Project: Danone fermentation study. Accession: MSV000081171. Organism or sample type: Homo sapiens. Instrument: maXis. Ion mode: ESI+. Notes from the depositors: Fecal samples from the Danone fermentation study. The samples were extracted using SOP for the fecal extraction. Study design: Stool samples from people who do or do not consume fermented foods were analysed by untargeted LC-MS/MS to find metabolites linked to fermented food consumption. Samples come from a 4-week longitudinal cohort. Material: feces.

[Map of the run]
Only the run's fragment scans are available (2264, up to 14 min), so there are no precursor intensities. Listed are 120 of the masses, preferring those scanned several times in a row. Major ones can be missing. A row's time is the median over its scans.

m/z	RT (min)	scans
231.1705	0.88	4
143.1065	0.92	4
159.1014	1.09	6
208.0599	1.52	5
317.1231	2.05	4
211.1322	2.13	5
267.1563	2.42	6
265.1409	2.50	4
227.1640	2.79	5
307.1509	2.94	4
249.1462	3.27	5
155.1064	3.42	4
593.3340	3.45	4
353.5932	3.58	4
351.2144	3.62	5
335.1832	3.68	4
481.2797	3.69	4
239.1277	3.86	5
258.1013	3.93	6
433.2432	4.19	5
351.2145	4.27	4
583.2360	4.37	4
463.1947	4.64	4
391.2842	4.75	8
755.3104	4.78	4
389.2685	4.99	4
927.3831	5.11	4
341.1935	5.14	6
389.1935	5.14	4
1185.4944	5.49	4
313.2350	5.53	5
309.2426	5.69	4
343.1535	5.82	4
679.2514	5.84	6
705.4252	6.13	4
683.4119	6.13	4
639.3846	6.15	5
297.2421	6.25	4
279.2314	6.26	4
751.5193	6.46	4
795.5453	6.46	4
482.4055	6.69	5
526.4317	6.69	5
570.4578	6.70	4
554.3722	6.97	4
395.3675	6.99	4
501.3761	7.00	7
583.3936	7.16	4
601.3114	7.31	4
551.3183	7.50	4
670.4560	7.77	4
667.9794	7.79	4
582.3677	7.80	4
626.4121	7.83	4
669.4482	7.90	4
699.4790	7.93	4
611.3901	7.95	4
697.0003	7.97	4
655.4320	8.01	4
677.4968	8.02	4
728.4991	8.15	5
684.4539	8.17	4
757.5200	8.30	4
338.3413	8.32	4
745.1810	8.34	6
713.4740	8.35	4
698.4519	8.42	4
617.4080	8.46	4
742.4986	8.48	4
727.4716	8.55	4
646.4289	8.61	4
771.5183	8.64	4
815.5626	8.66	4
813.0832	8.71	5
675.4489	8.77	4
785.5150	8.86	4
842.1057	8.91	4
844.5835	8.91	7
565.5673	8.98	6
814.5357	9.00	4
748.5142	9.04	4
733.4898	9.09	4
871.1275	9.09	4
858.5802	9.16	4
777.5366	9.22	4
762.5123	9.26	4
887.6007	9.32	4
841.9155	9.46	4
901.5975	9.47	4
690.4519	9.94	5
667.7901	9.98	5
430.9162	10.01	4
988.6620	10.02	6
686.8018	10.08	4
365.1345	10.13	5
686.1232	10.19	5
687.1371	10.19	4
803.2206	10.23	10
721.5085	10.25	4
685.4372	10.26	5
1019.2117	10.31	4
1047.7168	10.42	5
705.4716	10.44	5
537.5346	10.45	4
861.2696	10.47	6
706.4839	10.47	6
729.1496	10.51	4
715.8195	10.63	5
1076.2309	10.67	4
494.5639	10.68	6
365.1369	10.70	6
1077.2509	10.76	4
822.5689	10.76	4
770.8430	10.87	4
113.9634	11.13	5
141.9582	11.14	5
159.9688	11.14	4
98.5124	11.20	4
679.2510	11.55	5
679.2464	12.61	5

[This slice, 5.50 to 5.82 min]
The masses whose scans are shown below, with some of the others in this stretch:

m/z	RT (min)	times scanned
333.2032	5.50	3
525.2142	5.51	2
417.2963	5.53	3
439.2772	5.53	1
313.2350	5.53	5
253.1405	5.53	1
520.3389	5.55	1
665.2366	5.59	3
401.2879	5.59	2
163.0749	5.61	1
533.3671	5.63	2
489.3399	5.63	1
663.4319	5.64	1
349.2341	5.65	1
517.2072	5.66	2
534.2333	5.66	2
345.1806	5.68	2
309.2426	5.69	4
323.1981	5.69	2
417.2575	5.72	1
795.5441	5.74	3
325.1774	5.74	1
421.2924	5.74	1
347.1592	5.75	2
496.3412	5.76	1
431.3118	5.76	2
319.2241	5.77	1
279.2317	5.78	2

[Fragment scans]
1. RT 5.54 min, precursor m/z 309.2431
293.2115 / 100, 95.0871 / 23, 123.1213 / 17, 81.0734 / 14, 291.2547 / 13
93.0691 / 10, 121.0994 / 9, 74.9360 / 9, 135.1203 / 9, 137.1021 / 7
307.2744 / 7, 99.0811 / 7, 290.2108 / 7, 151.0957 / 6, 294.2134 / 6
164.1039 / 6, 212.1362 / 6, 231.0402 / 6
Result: Best ion formula, uncertain: C19H33O3+.
Assigned peaks:
  93.0691: C7H9+
  99.0811: C6H11O+
  293.2115: C18H29O3+ (loss of CH4)

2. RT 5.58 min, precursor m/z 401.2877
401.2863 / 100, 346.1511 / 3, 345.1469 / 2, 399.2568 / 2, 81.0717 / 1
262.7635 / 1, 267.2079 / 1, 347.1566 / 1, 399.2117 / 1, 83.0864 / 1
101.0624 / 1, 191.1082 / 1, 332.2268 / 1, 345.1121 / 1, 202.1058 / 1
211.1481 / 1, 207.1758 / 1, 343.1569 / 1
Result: Best ion formula, uncertain: C20H42NaO6+. Another ion of the same compound would help confirm this.

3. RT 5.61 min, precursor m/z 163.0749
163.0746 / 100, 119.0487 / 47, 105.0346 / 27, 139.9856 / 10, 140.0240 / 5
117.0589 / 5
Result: Best ion formula, uncertain: C10H11O2+.
Assigned peaks:
  119.0487: C8H7O+ (loss of C2H4O)
  163.0746: C10H11O2+ (precursor)

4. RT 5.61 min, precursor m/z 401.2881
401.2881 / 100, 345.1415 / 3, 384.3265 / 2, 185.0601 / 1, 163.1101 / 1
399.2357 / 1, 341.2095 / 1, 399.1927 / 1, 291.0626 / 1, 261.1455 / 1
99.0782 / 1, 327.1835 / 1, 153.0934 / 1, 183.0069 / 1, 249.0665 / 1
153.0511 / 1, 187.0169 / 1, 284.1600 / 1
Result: Best ion formula, uncertain: C20H42NaO6+. Another ion of the same compound would help confirm this.

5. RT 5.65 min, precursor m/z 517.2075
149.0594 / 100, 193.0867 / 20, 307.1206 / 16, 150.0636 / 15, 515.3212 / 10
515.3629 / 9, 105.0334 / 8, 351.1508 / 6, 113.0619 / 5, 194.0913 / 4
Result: Best ion formula, uncertain: C27H33O10+. A better scan would help confirm this.
Assigned peaks:
  105.0334: C7H5O+
  149.0594: C9H9O2+

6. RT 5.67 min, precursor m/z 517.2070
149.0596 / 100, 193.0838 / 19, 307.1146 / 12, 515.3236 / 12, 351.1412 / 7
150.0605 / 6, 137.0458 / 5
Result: Best ion formula, uncertain: C27H33O10+. A better scan would help confirm this.
Assigned peaks:
  149.0596: C9H9O2+
  351.1412: C18H23O7+ (loss of C9H10O3)

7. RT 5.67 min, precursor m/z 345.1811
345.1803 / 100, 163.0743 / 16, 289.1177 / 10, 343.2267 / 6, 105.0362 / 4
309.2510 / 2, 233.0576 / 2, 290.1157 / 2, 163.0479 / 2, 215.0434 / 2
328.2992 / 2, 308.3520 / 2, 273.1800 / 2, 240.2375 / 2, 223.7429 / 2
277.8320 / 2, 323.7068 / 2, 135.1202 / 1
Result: Best ion formula, uncertain: C19H25N2O4+.
Assigned peaks:
  163.0743: C10H11O2+ (loss of C9H14N2O2)
  215.0434: C11H7N2O3+ (loss of C8H18O)
  289.1177: C15H17N2O4+ (loss of C4H8)
  345.1803: C19H25N2O4+ (precursor)

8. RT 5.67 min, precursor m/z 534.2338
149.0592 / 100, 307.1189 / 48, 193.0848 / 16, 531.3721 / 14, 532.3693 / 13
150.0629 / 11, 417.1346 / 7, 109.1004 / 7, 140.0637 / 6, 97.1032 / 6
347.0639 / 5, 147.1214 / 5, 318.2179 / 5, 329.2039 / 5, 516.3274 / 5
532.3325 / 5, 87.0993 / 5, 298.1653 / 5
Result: Ion formula C27H36NO10+; adduct and structure open. Likely class: Benzene and substituted derivatives. A better scan would help confirm this.
Assigned peaks:
  109.1004: C8H13+
  149.0592: C9H9O2+
  193.0848: C11H13O3+
  298.1653: C15H24NO5+
  307.1189: C19H17NO3+•
  417.1346: C25H21O6+

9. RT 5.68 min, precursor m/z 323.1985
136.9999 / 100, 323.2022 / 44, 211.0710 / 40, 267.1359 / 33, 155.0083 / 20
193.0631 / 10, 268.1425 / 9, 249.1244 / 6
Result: Best ion formula, uncertain: C15H32O5P+. A better scan would help confirm this.
Structure candidates for C15H31O5P [M+H]+, most likely first:
  (1-dodecoxy-1-oxopropan-2-yl)phosphonic acid, CCCCCCCCCCCCOC(=O)C(C)P(=O)(O)O, p=16%
  butyl 3-dibutoxyphosphorylpropanoate, CCCCOC(=O)CCP(=O)(OCCCC)OCCCC, p=4%
  (3-dodecoxy-3-oxopropyl)phosphonic acid, CCCCCCCCCCCCOC(=O)CCP(=O)(O)O, p=3%
  butyl 3-[bis[(2-methylpropan-2-yl)oxy]phosphoryl]propanoate, CCCCOC(=O)CCP(=O)(OC(C)(C)C)OC(C)(C)C, p=3%
  none of these, p=74%
Assigned peaks:
  136.9999: C3H6O4P+ (loss of C12H26O)
  193.0631: C7H14O4P+ (loss of C8H18O)
  249.1244: C11H22O4P+ (loss of C4H10O)
  267.1359: C11H24O5P+ (loss of C4H8)

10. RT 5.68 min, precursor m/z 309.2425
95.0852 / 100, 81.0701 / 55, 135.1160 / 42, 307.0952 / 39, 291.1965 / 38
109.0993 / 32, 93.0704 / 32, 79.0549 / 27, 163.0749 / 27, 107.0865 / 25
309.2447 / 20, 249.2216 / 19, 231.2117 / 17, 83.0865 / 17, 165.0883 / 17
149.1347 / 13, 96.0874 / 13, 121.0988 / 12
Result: Ion formula C19H33O3+; adduct and structure open. A better scan would help confirm this.
Structure candidates for C19H34O4 [M+H-H2O]+, most likely first:
  1-Acetoxy-2-hydroxy-16-heptadecen-4-one, C=CCCCCCCCCCCCC(=O)CC(O)COC(C)=O, p=19%
  none of these, p=81%
Assigned peaks:
  79.0549: C6H7+
  81.0701: C6H9+
  93.0704: C7H9+
  95.0852: C7H11+
  135.1160: C10H15+ (loss of C9H18O3)
  163.0749: C10H11O2+
  249.2216: C17H29O+ (loss of C2H4O2)
  309.2447: C19H33O3+ (precursor)

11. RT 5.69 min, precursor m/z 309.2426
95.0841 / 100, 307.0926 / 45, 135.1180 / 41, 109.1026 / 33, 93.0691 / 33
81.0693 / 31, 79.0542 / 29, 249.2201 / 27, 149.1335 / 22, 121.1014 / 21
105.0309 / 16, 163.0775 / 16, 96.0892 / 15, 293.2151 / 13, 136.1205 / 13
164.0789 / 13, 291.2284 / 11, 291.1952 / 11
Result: Ion formula C19H33O3+; adduct and structure open. A better scan would help confirm this.

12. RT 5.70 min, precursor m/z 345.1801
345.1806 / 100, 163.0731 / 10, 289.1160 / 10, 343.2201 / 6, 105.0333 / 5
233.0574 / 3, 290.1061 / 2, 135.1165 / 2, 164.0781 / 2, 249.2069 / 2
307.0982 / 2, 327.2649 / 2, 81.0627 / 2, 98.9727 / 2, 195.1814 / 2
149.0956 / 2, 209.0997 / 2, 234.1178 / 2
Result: Ion formula C19H25N2O4+; adduct and structure open. A better scan would help confirm this.

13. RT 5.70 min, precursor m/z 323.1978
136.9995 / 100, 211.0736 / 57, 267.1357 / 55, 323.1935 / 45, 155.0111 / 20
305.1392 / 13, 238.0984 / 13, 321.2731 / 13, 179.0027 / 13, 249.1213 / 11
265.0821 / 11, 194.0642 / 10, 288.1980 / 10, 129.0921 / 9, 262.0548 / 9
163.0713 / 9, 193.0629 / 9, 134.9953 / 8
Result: Best ion formula, uncertain: C15H32O5P+. A better scan would help confirm this.
Structure candidates for C15H31O5P [M+H]+, most likely first:
  (1-dodecoxy-1-oxopropan-2-yl)phosphonic acid, CCCCCCCCCCCCOC(=O)C(C)P(=O)(O)O, p=16%
  butyl 3-dibutoxyphosphorylpropanoate, CCCCOC(=O)CCP(=O)(OCCCC)OCCCC, p=4%
  (3-dodecoxy-3-oxopropyl)phosphonic acid, CCCCCCCCCCCCOC(=O)CCP(=O)(O)O, p=3%
  butyl 3-[bis[(2-methylpropan-2-yl)oxy]phosphoryl]propanoate, CCCCOC(=O)CCP(=O)(OC(C)(C)C)OC(C)(C)C, p=3%
  none of these, p=74%
Assigned peaks:
  136.9995: C3H6O4P+ (loss of C12H26O)
  193.0629: C7H14O4P+ (loss of C8H18O)
  211.0736: C7H16O5P+ (loss of C8H16)
  267.1357: C11H24O5P+ (loss of C4H8)

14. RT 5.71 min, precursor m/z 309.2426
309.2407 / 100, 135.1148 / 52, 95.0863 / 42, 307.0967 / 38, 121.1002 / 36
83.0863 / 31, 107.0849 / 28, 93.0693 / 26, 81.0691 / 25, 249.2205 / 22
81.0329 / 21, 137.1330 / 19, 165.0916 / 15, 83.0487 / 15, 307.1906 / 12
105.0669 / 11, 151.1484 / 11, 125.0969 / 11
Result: Ion formula C19H33O3+; adduct and structure open.
Assigned peaks:
  81.0329: C5H5O+
  81.0691: C6H9+
  83.0487: C5H7O+
  83.0863: C6H11+
  93.0693: C7H9+
  95.0863: C7H11+
  107.0849: C8H11+
  121.1002: C9H13+ (loss of C10H20O3)
  137.1330: C10H17+ (loss of C9H16O3)
  151.1484: C11H19+ (loss of C8H14O3)
  165.0916: C10H13O2+ (loss of C9H20O)
  249.2205: C17H29O+ (loss of C2H4O2)
  309.2407: C19H33O3+ (precursor)

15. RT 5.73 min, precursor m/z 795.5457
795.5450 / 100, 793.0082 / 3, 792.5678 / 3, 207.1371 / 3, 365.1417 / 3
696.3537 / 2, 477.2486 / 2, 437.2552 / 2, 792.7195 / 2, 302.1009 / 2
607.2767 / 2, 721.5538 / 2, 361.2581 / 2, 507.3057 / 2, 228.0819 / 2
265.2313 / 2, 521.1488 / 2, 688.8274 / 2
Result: Best ion formula, uncertain: C39H80NaO14+. Another ion of the same compound would help confirm this.

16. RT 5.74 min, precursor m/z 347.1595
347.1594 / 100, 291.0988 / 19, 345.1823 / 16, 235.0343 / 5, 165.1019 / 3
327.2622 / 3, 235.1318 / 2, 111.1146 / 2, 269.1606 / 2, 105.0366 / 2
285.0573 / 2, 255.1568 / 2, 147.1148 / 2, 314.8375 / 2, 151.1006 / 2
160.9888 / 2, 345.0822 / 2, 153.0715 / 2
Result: Best ion formula, uncertain: C14H29NaO6P+. A better scan would help confirm this.

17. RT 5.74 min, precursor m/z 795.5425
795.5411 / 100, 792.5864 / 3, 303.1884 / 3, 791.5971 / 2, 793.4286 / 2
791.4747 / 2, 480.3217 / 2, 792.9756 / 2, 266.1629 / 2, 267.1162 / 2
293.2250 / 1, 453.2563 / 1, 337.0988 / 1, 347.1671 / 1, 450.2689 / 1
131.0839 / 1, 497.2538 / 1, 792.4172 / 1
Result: Best ion formula, uncertain: C39H80NaO14+. Another ion of the same compound would help confirm this.

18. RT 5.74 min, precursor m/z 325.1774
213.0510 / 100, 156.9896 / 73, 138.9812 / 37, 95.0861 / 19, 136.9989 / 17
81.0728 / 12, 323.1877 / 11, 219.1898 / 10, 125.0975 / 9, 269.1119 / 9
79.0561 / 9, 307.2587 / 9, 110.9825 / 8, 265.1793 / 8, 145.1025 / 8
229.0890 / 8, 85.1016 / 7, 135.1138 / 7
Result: Ion C14H30O6P+, likely [M+H]+ of C14H29O6P; structure open. A better scan would help confirm this.
Assigned peaks:
  85.1016: C6H13+
  95.0861: C7H11+
  136.9989: C3H6O4P+ (loss of C11H24O2)
  156.9896: C2H6O6P+ (loss of C12H24)
  213.0510: C6H14O6P+ (loss of C8H16)

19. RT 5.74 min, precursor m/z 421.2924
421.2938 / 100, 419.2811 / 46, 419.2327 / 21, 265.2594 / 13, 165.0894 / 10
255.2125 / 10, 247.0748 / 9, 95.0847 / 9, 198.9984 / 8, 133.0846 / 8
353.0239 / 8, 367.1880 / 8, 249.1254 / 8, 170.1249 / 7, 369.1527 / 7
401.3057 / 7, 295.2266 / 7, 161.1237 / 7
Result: Best ion formula, uncertain: C25H41O5+. A better scan would help confirm this.

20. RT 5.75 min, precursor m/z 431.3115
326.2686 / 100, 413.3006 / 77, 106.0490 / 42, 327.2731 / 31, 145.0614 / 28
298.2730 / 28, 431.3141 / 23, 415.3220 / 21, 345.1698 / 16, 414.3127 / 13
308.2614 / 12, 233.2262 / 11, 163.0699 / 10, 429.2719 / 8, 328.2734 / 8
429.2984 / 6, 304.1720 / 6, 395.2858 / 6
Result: Best ion formula, uncertain: C22H43N2O6+. A better scan would help confirm this.
Assigned peaks:
  106.0490: C3H8NO3+
  145.0614: C5H9N2O3+
  233.2262: C17H29+ (loss of C5H14N2O6)
  298.2730: C18H36NO2+ (loss of C4H7NO4)
  326.2686: C19H36NO3+ (loss of C3H7NO3)
  413.3006: C22H41N2O5+ (loss of H2O)
  431.3141: C22H43N2O6+ (precursor)

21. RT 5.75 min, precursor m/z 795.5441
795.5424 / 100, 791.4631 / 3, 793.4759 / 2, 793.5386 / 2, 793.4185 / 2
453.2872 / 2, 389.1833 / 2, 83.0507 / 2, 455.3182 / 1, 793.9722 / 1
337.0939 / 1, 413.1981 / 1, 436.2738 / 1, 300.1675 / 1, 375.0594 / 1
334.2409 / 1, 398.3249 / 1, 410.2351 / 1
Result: Ion formula C39H80NaO14+; adduct and structure open. Another ion of the same compound would help confirm this.

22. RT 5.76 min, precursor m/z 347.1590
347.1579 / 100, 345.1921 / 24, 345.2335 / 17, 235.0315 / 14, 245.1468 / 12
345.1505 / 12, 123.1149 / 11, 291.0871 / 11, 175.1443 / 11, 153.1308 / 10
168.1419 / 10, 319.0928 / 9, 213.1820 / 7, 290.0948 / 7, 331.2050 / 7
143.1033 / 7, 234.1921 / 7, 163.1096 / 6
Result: Elutes with scan 18, and together they fit one molecule, C14H29O6P, as [M+H]+ there and [M+Na]+ here. That would make the ion C14H29NaO6P+.

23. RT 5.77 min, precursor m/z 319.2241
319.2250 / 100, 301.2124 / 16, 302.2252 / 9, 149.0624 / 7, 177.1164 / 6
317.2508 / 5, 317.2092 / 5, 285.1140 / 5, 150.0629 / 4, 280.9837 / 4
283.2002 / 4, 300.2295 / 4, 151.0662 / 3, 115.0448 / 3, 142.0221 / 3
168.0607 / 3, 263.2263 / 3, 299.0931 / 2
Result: A weak lead: FA 18:2;O, C18H32O3, [M+Na]+.

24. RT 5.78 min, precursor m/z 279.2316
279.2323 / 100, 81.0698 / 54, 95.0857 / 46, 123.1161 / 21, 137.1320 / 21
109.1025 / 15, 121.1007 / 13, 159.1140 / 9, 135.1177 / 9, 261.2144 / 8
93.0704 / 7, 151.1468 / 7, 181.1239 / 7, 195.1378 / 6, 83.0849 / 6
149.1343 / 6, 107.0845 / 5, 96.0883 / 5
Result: Ion formula C18H31O2+; adduct and structure open. Likely class: Fatty Acyls.
Assigned peaks:
  81.0698: C6H9+ (loss of C12H22O2)
  83.0849: C6H11+ (loss of C12H20O2)
  93.0704: C7H9+ (loss of C11H22O2)
  95.0857: C7H11+ (loss of C11H20O2)
  107.0845: C8H11+ (loss of C10H20O2)
  121.1007: C9H13+ (loss of C9H18O2)
  123.1161: C9H15+ (loss of C9H16O2)
  137.1320: C10H17+ (loss of C8H14O2)
  151.1468: C11H19+ (loss of C7H12O2)
  195.1378: C12H19O2+ (loss of C6H12)
  279.2323: C18H31O2+ (precursor)

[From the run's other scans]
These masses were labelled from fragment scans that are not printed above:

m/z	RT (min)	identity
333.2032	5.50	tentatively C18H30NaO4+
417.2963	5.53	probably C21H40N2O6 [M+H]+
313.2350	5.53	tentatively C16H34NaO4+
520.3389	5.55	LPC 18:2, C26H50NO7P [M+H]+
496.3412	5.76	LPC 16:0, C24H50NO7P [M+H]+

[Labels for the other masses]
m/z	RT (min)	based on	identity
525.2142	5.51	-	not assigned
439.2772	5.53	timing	probably [M+Na]+ of the molecule that gives 417.2963 (C21H40N2O6)
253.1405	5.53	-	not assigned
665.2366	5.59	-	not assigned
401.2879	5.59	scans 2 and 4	tentatively C20H42NaO6+
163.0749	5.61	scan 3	tentatively C10H11O2+
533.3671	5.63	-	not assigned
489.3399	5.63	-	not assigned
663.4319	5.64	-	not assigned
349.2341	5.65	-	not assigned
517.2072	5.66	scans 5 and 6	tentatively C27H33O10+
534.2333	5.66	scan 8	probably C27H36NO10+
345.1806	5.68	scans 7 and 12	tentatively C19H25N2O4+
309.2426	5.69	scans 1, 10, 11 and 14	tentatively C19H33O3+
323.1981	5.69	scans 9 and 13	tentatively C15H32O5P+
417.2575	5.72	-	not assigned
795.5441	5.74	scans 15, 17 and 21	tentatively C39H80NaO14+
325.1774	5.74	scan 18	probably C14H29O6P [M+H]+
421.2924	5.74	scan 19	tentatively C25H41O5+
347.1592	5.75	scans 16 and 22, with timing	probably [M+Na]+ of the molecule that gives 325.1774 (C14H29O6P)
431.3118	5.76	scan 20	tentatively C22H43N2O6+
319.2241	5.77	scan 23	tentatively FA 18:2;O, C18H32O3 [M+Na]+
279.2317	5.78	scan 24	C18H31O2+

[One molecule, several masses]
- At 5.53 min, 2 masses probably come from one molecule, C21H40N2O6: 417.2963 [M+H]+ and 439.2772 [M+Na]+.
- At 5.74 min, 2 masses probably come from one molecule, C14H29O6P: 325.1774 [M+H]+ and 347.1592 [M+Na]+.